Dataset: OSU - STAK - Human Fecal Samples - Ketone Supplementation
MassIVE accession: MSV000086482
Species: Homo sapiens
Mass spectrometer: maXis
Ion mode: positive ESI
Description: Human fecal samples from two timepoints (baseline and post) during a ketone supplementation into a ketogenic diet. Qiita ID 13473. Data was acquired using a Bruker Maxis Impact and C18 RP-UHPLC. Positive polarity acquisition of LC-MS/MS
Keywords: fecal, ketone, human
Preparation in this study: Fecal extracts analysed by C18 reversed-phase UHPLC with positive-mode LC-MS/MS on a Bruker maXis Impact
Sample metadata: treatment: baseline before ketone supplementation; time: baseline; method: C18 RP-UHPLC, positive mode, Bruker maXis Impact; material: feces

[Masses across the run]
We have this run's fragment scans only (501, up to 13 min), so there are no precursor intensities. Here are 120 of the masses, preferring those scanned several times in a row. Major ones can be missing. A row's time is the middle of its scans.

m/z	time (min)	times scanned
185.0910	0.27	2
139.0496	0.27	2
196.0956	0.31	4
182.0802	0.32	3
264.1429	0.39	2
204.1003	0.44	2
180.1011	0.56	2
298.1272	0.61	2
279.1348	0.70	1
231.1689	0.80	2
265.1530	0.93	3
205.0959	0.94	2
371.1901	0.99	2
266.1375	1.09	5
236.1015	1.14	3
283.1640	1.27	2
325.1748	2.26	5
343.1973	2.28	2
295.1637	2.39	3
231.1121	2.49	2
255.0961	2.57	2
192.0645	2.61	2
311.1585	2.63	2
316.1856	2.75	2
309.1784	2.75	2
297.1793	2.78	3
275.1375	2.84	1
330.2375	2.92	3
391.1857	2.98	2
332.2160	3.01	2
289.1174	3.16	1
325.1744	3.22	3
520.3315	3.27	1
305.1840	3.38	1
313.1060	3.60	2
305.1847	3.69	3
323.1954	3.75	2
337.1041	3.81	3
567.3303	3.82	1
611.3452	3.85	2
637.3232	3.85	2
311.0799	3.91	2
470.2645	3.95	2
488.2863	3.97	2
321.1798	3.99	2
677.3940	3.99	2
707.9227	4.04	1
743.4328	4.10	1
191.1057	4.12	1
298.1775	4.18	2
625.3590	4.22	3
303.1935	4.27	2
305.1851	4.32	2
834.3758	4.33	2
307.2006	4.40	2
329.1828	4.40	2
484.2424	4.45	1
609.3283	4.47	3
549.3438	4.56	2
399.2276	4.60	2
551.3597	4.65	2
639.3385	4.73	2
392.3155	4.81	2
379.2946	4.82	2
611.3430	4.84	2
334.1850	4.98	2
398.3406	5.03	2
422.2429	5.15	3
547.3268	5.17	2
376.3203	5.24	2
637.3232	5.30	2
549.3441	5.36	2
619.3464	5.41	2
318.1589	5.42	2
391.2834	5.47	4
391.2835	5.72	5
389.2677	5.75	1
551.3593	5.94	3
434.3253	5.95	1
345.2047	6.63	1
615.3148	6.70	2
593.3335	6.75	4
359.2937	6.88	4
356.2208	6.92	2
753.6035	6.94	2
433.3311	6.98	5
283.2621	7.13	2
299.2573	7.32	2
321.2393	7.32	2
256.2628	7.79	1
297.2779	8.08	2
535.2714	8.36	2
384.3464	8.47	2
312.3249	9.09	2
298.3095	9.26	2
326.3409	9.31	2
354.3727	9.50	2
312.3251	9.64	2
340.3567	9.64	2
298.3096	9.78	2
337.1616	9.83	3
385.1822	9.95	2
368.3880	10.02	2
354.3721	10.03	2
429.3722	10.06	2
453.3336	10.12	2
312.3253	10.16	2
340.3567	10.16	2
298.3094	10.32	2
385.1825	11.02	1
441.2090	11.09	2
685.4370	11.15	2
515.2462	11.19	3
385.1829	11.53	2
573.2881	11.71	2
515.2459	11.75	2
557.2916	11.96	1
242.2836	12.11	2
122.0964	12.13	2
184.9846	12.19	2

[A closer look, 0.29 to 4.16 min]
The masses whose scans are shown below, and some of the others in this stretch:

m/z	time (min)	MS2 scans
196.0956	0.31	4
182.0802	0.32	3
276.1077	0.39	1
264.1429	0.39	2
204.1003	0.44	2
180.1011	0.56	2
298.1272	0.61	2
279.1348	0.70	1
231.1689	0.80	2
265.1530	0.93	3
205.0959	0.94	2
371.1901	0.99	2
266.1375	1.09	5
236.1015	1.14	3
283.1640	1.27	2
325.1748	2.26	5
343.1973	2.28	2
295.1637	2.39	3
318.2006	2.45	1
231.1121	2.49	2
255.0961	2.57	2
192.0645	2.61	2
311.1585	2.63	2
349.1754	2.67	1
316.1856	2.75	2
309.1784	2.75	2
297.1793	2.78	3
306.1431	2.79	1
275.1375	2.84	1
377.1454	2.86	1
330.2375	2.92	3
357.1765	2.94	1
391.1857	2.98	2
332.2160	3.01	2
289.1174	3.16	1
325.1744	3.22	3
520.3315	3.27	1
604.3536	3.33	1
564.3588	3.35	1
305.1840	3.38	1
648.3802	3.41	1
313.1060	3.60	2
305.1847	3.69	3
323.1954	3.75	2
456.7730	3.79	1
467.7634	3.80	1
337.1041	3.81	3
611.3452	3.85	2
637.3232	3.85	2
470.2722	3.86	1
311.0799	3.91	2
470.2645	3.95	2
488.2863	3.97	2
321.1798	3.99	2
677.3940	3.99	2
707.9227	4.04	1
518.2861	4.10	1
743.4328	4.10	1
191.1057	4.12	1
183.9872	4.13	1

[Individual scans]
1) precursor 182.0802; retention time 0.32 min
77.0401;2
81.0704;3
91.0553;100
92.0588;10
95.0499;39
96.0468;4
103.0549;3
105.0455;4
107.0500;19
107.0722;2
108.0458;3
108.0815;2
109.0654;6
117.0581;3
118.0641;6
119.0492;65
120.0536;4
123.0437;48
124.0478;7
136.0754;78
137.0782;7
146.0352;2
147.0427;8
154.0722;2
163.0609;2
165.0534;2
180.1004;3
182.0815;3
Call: Neutral formula C9H11NO3 ([M+H]+); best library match Tyrosine, SMILES NC(Cc1ccc(O)cc1)C(=O)O. Belongs to Carboxylic acids and derivatives.
Assigned peaks: 81.0704 C6H9+; 95.0499 C6H7O+; 103.0549 C8H7+; 109.0654 C7H9O+; 118.0641 C8H8N+; 119.0492 C8H7O+; 123.0437 C7H7O2+; 136.0754 C8H10NO+ tyrosine immonium; 147.0427 C9H7O2+; 165.0534 C9H9O3+; 182.0815 C9H12NO3+ (precursor)

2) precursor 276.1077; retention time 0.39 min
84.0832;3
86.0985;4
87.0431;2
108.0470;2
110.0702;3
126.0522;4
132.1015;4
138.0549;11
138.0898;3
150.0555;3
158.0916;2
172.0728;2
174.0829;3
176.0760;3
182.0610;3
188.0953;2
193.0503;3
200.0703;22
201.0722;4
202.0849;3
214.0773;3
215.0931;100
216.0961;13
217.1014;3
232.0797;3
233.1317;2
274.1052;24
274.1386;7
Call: Likely formula C12H13N5O3 ([M+H]+, ion C12H14N5O3+).
Assigned peaks: 138.0549 C7H8NO2+; 215.0931 C11H11N4O+

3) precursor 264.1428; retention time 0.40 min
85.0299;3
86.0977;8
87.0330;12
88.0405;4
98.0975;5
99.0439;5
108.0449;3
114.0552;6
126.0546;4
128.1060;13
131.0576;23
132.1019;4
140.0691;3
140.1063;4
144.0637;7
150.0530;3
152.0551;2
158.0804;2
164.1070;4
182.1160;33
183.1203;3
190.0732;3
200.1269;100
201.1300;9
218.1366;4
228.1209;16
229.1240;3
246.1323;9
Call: Likely formula C11H21NO6 ([M+H]+, ion C11H22NO6+).
Assigned peaks: 99.0439 C5H7O2+; 114.0552 C5H8NO2+; 126.0546 C6H8NO2+; 128.1060 C7H14NO+; 132.1019 C6H14NO2+; 140.1063 C8H14NO+; 164.1070 C10H14NO+; 182.1160 C10H16NO2+; 200.1269 C10H18NO3+; 228.1209 C11H18NO4+; 246.1323 C11H20NO5+
Chance of each structure for C11H21NO6 [M+H]+: CC(C)CC(NCC(=O)C(O)C(O)CO)C(=O)O: 0.19; CC(C)CC(NCC1(O)OCC(O)C1O)C(=O)O (in silico): 0.16; not listed: 0.65

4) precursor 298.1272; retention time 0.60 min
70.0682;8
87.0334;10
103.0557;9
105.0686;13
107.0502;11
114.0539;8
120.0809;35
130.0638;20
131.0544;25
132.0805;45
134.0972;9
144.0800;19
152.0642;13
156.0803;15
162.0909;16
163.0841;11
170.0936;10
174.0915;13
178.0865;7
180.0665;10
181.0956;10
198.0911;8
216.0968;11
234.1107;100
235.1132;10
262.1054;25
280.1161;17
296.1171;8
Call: Likely formula C14H19NO6 ([M+H]+, ion C14H20NO6+). Class: Carboxylic acids and derivatives.
Assigned peaks: 105.0686 C8H9+; 114.0539 C5H8NO2+; 120.0809 C8H10N+; 130.0638 C9H8N+; 132.0805 C9H10N+; 134.0972 C9H12N+; 144.0800 C10H10N+; 156.0803 C11H10N+; 162.0909 C10H12NO+; 174.0915 C11H12NO+; 178.0865 C10H12NO2+; 198.0911 C13H12NO+; 234.1107 C13H16NO3+; 262.1054 C14H16NO4+; 280.1161 C14H18NO5+
Chance of each structure for C14H19NO6 [M+H]+: O=C(O)C(Cc1ccccc1)NCC1(O)OCC(O)C1O: 0.28; O=CC(NC(Cc1ccccc1)C(=O)O)C(O)C(O)CO (in silico): 0.05; O=C(O)C(Cc1ccccc1)N=CC(O)C(O)C(O)CO (in silico): 0.03; not listed: 0.64

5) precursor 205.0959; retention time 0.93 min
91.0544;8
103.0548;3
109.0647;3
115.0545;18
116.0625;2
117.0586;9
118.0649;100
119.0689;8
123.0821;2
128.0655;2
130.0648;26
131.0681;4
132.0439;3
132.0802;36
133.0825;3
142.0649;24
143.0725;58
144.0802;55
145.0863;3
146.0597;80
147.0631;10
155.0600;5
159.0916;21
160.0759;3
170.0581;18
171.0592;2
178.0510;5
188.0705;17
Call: Level 2: Tryptophan | C11H12N2O2 | [M+H]+ | NC(Cc1c[nH]c2ccccc12)C(=O)O.
Assigned peaks: 91.0544 C7H7+; 115.0545 C9H7+; 118.0649 C8H8N+; 130.0648 C9H8N+ indolylmethyl (quinolinium); 132.0802 C9H10N+; 142.0649 C10H8N+; 143.0725 C10H9N+•; 144.0802 C10H10N+; 146.0597 C9H8NO+; 159.0916 C10H11N2+ tryptophan immonium; 188.0705 C11H10NO2+

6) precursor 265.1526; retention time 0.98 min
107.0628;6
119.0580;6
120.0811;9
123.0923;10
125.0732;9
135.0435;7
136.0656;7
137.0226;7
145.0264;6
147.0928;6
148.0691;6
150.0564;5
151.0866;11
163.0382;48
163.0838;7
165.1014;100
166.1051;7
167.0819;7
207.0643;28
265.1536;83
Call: Best ion formula, uncertain: C14H21N2O3+. This scan alone may not settle the call.
Assigned peaks: 120.0811 C8H10N+; 123.0923 C7H11N2+; 135.0435 C8H7O2+; 137.0226 C7H5O3+; 151.0866 C8H11N2O+; 163.0382 C9H7O3+; 165.1014 C9H13N2O+; 167.0819 C8H11N2O2+; 265.1536 C14H21N2O3+ (precursor)

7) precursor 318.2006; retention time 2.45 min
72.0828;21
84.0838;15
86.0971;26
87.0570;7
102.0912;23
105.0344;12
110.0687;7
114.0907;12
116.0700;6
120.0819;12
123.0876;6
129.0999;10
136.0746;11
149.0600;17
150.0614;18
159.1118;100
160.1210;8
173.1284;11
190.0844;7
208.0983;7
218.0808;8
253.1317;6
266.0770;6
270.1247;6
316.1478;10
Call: Likely formula C14H27N3O5 ([M+H]+, ion C14H28N3O5+).
Assigned peaks: 86.0971 C5H12N+; 102.0912 C5H12NO+; 114.0907 C6H12NO+; 116.0700 C5H10NO2+; 136.0746 C8H10NO+; 149.0600 C9H9O2+; 159.1118 C7H15N2O2+; 173.1284 C8H17N2O2+
Chance of each structure for C14H27N3O5 [M+H]+: Ser-Val-Leu, CC(C)CC(NC(=O)C(NC(=O)C(N)CO)C(C)C)C(=O)O: 0.13; Ser-Val-Ile, CCC(C)C(NC(=O)C(NC(=O)C(N)CO)C(C)C)C(=O)O: 0.07; not listed: 0.80

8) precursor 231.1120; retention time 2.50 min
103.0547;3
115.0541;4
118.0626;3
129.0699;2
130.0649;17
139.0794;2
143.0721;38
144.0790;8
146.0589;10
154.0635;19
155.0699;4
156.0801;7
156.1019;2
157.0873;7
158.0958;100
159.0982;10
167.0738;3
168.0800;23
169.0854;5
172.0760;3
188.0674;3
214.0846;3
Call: [M+H]+ of Tetrahydroharman-3-carboxylic acid (C13H14N2O2); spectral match. CC1NC(C(=O)O)Cc2c1[nH]c1ccccc21.
Assigned peaks: 130.0649 C9H8N+ indolylmethyl (quinolinium); 143.0721 C10H9N+•; 146.0589 C9H8NO+; 156.0801 C11H10N+; 158.0958 C11H12N+; 168.0800 C12H10N+; 214.0846 C13H12NO2+

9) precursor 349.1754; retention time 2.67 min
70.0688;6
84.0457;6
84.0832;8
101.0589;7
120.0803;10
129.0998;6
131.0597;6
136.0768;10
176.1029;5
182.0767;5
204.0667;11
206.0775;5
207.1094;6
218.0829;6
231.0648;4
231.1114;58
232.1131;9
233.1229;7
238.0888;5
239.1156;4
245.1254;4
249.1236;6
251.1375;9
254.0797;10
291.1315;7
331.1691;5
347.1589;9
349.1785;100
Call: Formula candidates: C18H25N2O5+, score 0.11. By mass alone: 131.0597 C8H7N2+, 120.0803 C8H10N+.

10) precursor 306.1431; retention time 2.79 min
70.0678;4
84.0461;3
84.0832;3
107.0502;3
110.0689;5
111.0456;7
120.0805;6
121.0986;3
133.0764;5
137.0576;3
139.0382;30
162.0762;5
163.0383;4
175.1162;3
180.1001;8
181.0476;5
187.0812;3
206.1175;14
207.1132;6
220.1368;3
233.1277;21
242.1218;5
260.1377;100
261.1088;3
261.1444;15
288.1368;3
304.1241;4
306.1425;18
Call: Best ion formula, uncertain: C15H20N3O4+.
Assigned peaks: 120.0805 C8H10N+; 133.0764 C8H9N2+; 139.0382 C7H7O3+; 162.0762 C6H12NO4+; 163.0383 C9H7O3+; 206.1175 C12H16NO2+; 207.1132 C11H15N2O2+; 233.1277 C13H17N2O2+; 260.1377 C14H18N3O2+; 306.1425 C15H20N3O4+ (precursor)

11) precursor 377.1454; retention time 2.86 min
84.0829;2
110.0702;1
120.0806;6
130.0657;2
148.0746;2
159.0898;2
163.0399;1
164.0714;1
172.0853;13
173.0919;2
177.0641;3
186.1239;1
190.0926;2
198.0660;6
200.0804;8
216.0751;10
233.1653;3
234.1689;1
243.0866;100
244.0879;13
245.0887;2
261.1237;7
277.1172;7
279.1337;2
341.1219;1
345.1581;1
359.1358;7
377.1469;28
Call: [M+H]+ of C17H20N4O6: Riboflavin, Cc1cc2nc3c(=O)[nH]c(=O)nc-3n(CC(O)C(O)C(O)CO)c2cc1C. Class: Pteridines and derivatives.
Assigned peaks: 120.0806 C8H10N+; 172.0853 C10H10N3+; 198.0660 C11H8N3O+; 200.0804 C11H10N3O+; 216.0751 C11H10N3O2+; 261.1237 C14H17N2O3+; 277.1172 C14H17N2O4+; 359.1358 C17H19N4O5+; 377.1469 C17H21N4O6+ (precursor)
Chance of each structure for C17H20N4O6 [M+H]+: Riboflavin, Cc1cc2nc3c(=O)[nH]c(=O)nc-3n(CC(O)C(O)C(O)CO)c2cc1C: 0.92; not listed: 0.08

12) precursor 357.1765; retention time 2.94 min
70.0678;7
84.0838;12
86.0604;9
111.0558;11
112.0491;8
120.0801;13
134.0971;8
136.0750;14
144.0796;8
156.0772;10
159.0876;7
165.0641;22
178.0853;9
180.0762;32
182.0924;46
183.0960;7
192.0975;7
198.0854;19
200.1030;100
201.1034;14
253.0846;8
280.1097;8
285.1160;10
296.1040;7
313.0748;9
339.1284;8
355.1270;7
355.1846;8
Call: By mass alone: 134.0971 C9H12N+, 120.0801 C8H10N+, 111.0558 C5H7N2O+, 86.0604 C4H8NO+.

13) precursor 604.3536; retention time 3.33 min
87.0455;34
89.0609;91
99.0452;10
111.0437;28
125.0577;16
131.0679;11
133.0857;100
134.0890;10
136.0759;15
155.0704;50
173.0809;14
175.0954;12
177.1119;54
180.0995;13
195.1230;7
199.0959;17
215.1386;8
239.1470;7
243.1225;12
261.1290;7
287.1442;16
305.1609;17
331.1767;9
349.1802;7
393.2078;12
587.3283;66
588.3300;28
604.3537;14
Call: Likely formula C26H50O14 ([M+NH4]+, ion C26H54NO14+).
Assigned peaks: 111.0437 C6H7O2+; 133.0857 C6H13O3+; 155.0704 C8H11O3+; 173.0809 C8H13O4+; 175.0954 C8H15O4+; 177.1119 C8H17O4+; 195.1230 C8H19O5+; 199.0959 C10H15O4+; 239.1470 C10H23O6+; 243.1225 C12H19O5+; 287.1442 C21H19O+; 305.1609 C17H23NO4+•; 587.3283 C26H51O14+; 604.3537 C26H54NO14+ (precursor)

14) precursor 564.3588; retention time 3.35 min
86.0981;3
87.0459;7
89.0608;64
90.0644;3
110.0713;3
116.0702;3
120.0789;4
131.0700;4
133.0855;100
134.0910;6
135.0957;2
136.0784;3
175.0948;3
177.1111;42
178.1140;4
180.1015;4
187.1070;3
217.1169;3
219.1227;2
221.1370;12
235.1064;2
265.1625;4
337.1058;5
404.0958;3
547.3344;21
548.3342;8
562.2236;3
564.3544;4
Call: [M+NH4]+ of C24H50O13: dodecaethylene glycol, OCCOCCOCCOCCOCCOCCOCCOCCOCCOCCOCCOCCO. Class: Organooxygen compounds.
Assigned peaks: 133.0855 C6H13O3+; 177.1111 C8H17O4+; 221.1370 C10H21O5+; 265.1625 C12H25O6+; 547.3344 C24H51O13+; 564.3544 C24H54NO13+ (precursor)
Chance of each structure for C24H50O13 [M+NH4]+: dodecaethylene glycol, OCCOCCOCCOCCOCCOCCOCCOCCOCCOCCOCCOCCO: 0.93; not listed: 0.07

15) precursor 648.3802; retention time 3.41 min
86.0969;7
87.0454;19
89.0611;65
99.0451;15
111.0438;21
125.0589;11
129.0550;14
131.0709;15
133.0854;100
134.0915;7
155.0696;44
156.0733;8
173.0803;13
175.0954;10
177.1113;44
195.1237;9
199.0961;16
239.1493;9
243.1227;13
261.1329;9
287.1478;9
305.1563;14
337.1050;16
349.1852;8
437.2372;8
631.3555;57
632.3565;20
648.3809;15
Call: Likely formula C28H54O15 ([M+NH4]+, ion C28H58NO15+).
Assigned peaks: 111.0438 C6H7O2+; 125.0589 C7H9O2+; 129.0550 C6H9O3+; 131.0709 C6H11O3+; 133.0854 C6H13O3+; 155.0696 C8H11O3+; 173.0803 C8H13O4+; 175.0954 C8H15O4+; 177.1113 C8H17O4+; 199.0961 C10H15O4+; 239.1493 C10H23O6+; 243.1227 C12H19O5+; 261.1329 C12H21O6+; 287.1478 C14H23O6+; 337.1050 C20H17O5+; 349.1852 C16H29O8+; 631.3555 C28H55O15+; 648.3809 C28H58NO15+ (precursor)
Chance of each structure for C28H54O15 [M+NH4]+: OCCOCCOCCOCCOCCOCCOC1COC2C(OCCOCCOCCOCCOCCO)COC12 (in silico): 0.08; O=C(O)CCCCC(=O)OCCOCCOCCOCCOCCOCCOCCOCCOCCOCCOCCO: 0.05; not listed: 0.87

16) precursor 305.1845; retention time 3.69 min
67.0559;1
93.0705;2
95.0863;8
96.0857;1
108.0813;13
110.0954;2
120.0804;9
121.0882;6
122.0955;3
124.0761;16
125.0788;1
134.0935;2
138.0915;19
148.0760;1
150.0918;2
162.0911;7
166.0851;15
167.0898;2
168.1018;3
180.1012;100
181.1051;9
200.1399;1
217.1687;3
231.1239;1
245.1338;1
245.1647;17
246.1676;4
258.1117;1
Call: Ion formula C17H25N2O3+; adduct and structure open.
Assigned peaks: 95.0863 C7H11+; 108.0813 C7H10N+; 120.0804 C8H10N+; 124.0761 C7H10NO+; 138.0915 C8H12NO+; 162.0911 C10H12NO+; 166.0851 C9H12NO2+; 180.1012 C10H14NO2+; 245.1647 C15H21N2O+

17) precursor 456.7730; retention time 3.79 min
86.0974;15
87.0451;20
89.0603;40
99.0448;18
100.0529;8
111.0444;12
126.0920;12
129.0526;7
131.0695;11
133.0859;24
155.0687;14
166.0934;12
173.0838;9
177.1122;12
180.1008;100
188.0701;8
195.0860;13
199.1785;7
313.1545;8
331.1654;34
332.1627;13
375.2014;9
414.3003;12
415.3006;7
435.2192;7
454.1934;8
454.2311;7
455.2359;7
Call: By mass alone: 126.0920 C7H12NO+, 111.0444 C6H7O2+, 99.0448 C5H7O2+, 89.0603 C4H9O2+.

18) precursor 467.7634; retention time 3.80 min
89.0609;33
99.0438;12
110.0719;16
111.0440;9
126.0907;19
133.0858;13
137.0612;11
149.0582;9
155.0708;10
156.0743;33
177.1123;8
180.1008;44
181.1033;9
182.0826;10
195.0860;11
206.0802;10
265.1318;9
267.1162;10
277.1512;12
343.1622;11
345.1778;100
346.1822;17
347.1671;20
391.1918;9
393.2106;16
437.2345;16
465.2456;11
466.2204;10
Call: By mass alone: 155.0708 C8H11O3+.

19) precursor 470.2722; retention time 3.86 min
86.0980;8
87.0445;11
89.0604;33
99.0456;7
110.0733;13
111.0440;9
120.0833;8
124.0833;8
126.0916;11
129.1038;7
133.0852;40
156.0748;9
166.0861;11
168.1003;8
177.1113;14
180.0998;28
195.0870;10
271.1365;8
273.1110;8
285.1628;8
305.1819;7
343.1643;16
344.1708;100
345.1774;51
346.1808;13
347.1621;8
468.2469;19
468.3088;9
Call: By mass alone: 126.0916 C7H12NO+, 89.0604 C4H9O2+, 87.0445 C4H7O2+.

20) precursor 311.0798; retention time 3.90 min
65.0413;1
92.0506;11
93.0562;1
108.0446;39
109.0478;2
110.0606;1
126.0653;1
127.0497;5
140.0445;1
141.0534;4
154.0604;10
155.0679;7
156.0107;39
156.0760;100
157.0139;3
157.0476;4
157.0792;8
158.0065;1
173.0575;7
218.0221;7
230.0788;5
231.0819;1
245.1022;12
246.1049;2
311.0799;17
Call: Ion formula C12H15N4O4S+; adduct and structure open.
Assigned peaks: 108.0446 C6H6NO+; 127.0497 C5H7N2O2+; 141.0534 C7H9O3+; 154.0604 C6H8N3O2+; 156.0107 C6H6NO2S+; 156.0760 C6H10N3O2+; 218.0221 C6H8N3O4S+; 245.1022 C12H13N4O2+; 311.0799 C12H15N4O4S+ (precursor)

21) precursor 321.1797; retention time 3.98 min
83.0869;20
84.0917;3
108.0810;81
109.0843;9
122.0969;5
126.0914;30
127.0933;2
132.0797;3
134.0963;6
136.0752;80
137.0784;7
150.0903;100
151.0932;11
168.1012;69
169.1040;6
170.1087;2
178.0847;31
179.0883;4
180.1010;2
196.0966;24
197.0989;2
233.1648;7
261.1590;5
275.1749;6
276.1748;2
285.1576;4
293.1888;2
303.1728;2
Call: Likely formula C17H24N2O4 ([M+H]+, ion C17H25N2O4+).
Assigned peaks: 108.0810 C7H10N+; 122.0969 C8H12N+; 126.0914 C7H12NO+; 134.0963 C9H12N+; 136.0752 C8H10NO+; 150.0903 C9H12NO+; 168.1012 C9H14NO2+; 178.0847 C10H12NO2+; 196.0966 C10H14NO3+; 233.1648 C14H21N2O+; 261.1590 C15H21N2O2+; 275.1749 C16H23N2O2+

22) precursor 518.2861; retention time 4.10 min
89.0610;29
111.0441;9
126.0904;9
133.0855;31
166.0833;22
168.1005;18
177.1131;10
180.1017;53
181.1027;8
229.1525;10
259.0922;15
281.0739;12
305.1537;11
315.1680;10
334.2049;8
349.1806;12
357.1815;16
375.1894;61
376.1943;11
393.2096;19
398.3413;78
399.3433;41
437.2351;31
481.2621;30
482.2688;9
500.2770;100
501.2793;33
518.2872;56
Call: Mass differences fit H2O to 500.2770.

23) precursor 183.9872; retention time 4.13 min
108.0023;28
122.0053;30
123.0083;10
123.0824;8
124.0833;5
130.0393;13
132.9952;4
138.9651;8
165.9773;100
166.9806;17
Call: Tentatively 2-hydroxysulfanyl-1,3-benzothiazole, OSc1nc2ccccc2s1 (C7H5NOS2, [M+H]+).
Assigned peaks: 108.0023 C6H4S+•; 122.0053 C6H4NS+; 165.9773 C7H4NS2+
Chance of each structure for C7H5NOS2 [M+H]+: 2-hydroxysulfanyl-1,3-benzothiazole, OSc1nc2ccccc2s1: 0.59; not listed: 0.41

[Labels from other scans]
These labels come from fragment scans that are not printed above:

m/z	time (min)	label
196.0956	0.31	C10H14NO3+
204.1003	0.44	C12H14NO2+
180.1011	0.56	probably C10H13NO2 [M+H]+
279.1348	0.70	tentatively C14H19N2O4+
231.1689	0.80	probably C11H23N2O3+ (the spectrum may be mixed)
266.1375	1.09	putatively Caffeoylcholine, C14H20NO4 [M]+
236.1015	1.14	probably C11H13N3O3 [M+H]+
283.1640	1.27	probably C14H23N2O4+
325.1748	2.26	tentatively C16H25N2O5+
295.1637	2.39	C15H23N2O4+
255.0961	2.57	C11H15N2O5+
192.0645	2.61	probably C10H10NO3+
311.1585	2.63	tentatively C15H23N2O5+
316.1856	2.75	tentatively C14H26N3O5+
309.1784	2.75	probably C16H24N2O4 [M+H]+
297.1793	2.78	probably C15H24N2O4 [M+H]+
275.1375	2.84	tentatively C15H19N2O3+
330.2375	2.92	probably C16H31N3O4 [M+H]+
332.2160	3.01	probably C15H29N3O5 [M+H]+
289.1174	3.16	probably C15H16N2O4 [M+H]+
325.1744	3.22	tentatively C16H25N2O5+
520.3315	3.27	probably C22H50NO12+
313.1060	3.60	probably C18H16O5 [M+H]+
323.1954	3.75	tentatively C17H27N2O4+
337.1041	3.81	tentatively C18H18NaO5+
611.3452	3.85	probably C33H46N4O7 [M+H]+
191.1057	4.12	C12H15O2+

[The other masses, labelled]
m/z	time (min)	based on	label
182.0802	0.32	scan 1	putatively Tyrosine, C9H11NO3 [M+H]+
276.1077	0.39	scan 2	probably C12H13N5O3 [M+H]+
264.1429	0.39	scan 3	probably C11H21NO6 [M+H]+
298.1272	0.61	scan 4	probably C14H19NO6 [M+H]+
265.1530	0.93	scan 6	tentatively C14H21N2O3+
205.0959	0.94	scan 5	putatively Tryptophan, C11H12N2O2 [M+H]+
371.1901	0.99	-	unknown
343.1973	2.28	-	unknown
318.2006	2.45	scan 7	probably C14H27N3O5 [M+H]+
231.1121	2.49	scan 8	putatively Tetrahydroharman-3-carboxylic acid, C13H14N2O2 [M+H]+
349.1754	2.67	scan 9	unknown
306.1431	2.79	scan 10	tentatively C15H20N3O4+
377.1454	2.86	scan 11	Riboflavin, C17H20N4O6 [M+H]+
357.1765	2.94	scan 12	unknown
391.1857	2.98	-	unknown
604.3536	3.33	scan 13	probably C26H50O14 [M+NH4]+
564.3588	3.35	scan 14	dodecaethylene glycol, C24H50O13 [M+NH4]+, usually a lab contaminant
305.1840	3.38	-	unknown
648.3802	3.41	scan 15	probably C28H54O15 [M+NH4]+
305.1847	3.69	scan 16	C17H25N2O3+
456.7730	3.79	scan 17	unknown
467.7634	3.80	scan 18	unknown
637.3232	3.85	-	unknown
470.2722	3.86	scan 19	unknown
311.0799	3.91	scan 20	C12H15N4O4S+
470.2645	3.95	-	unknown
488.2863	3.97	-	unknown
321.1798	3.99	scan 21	probably C17H24N2O4 [M+H]+
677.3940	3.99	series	likely a PEG-type polymer or detergent, one of a series with steps of C2H4O
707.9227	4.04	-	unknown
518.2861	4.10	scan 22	unknown
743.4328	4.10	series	likely a PEG-type polymer or detergent, one of a series with steps of C2H4O
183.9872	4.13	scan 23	tentatively 2-hydroxysulfanyl-1,3-benzothiazole, C7H5NOS2 [M+H]+, usually a lab contaminant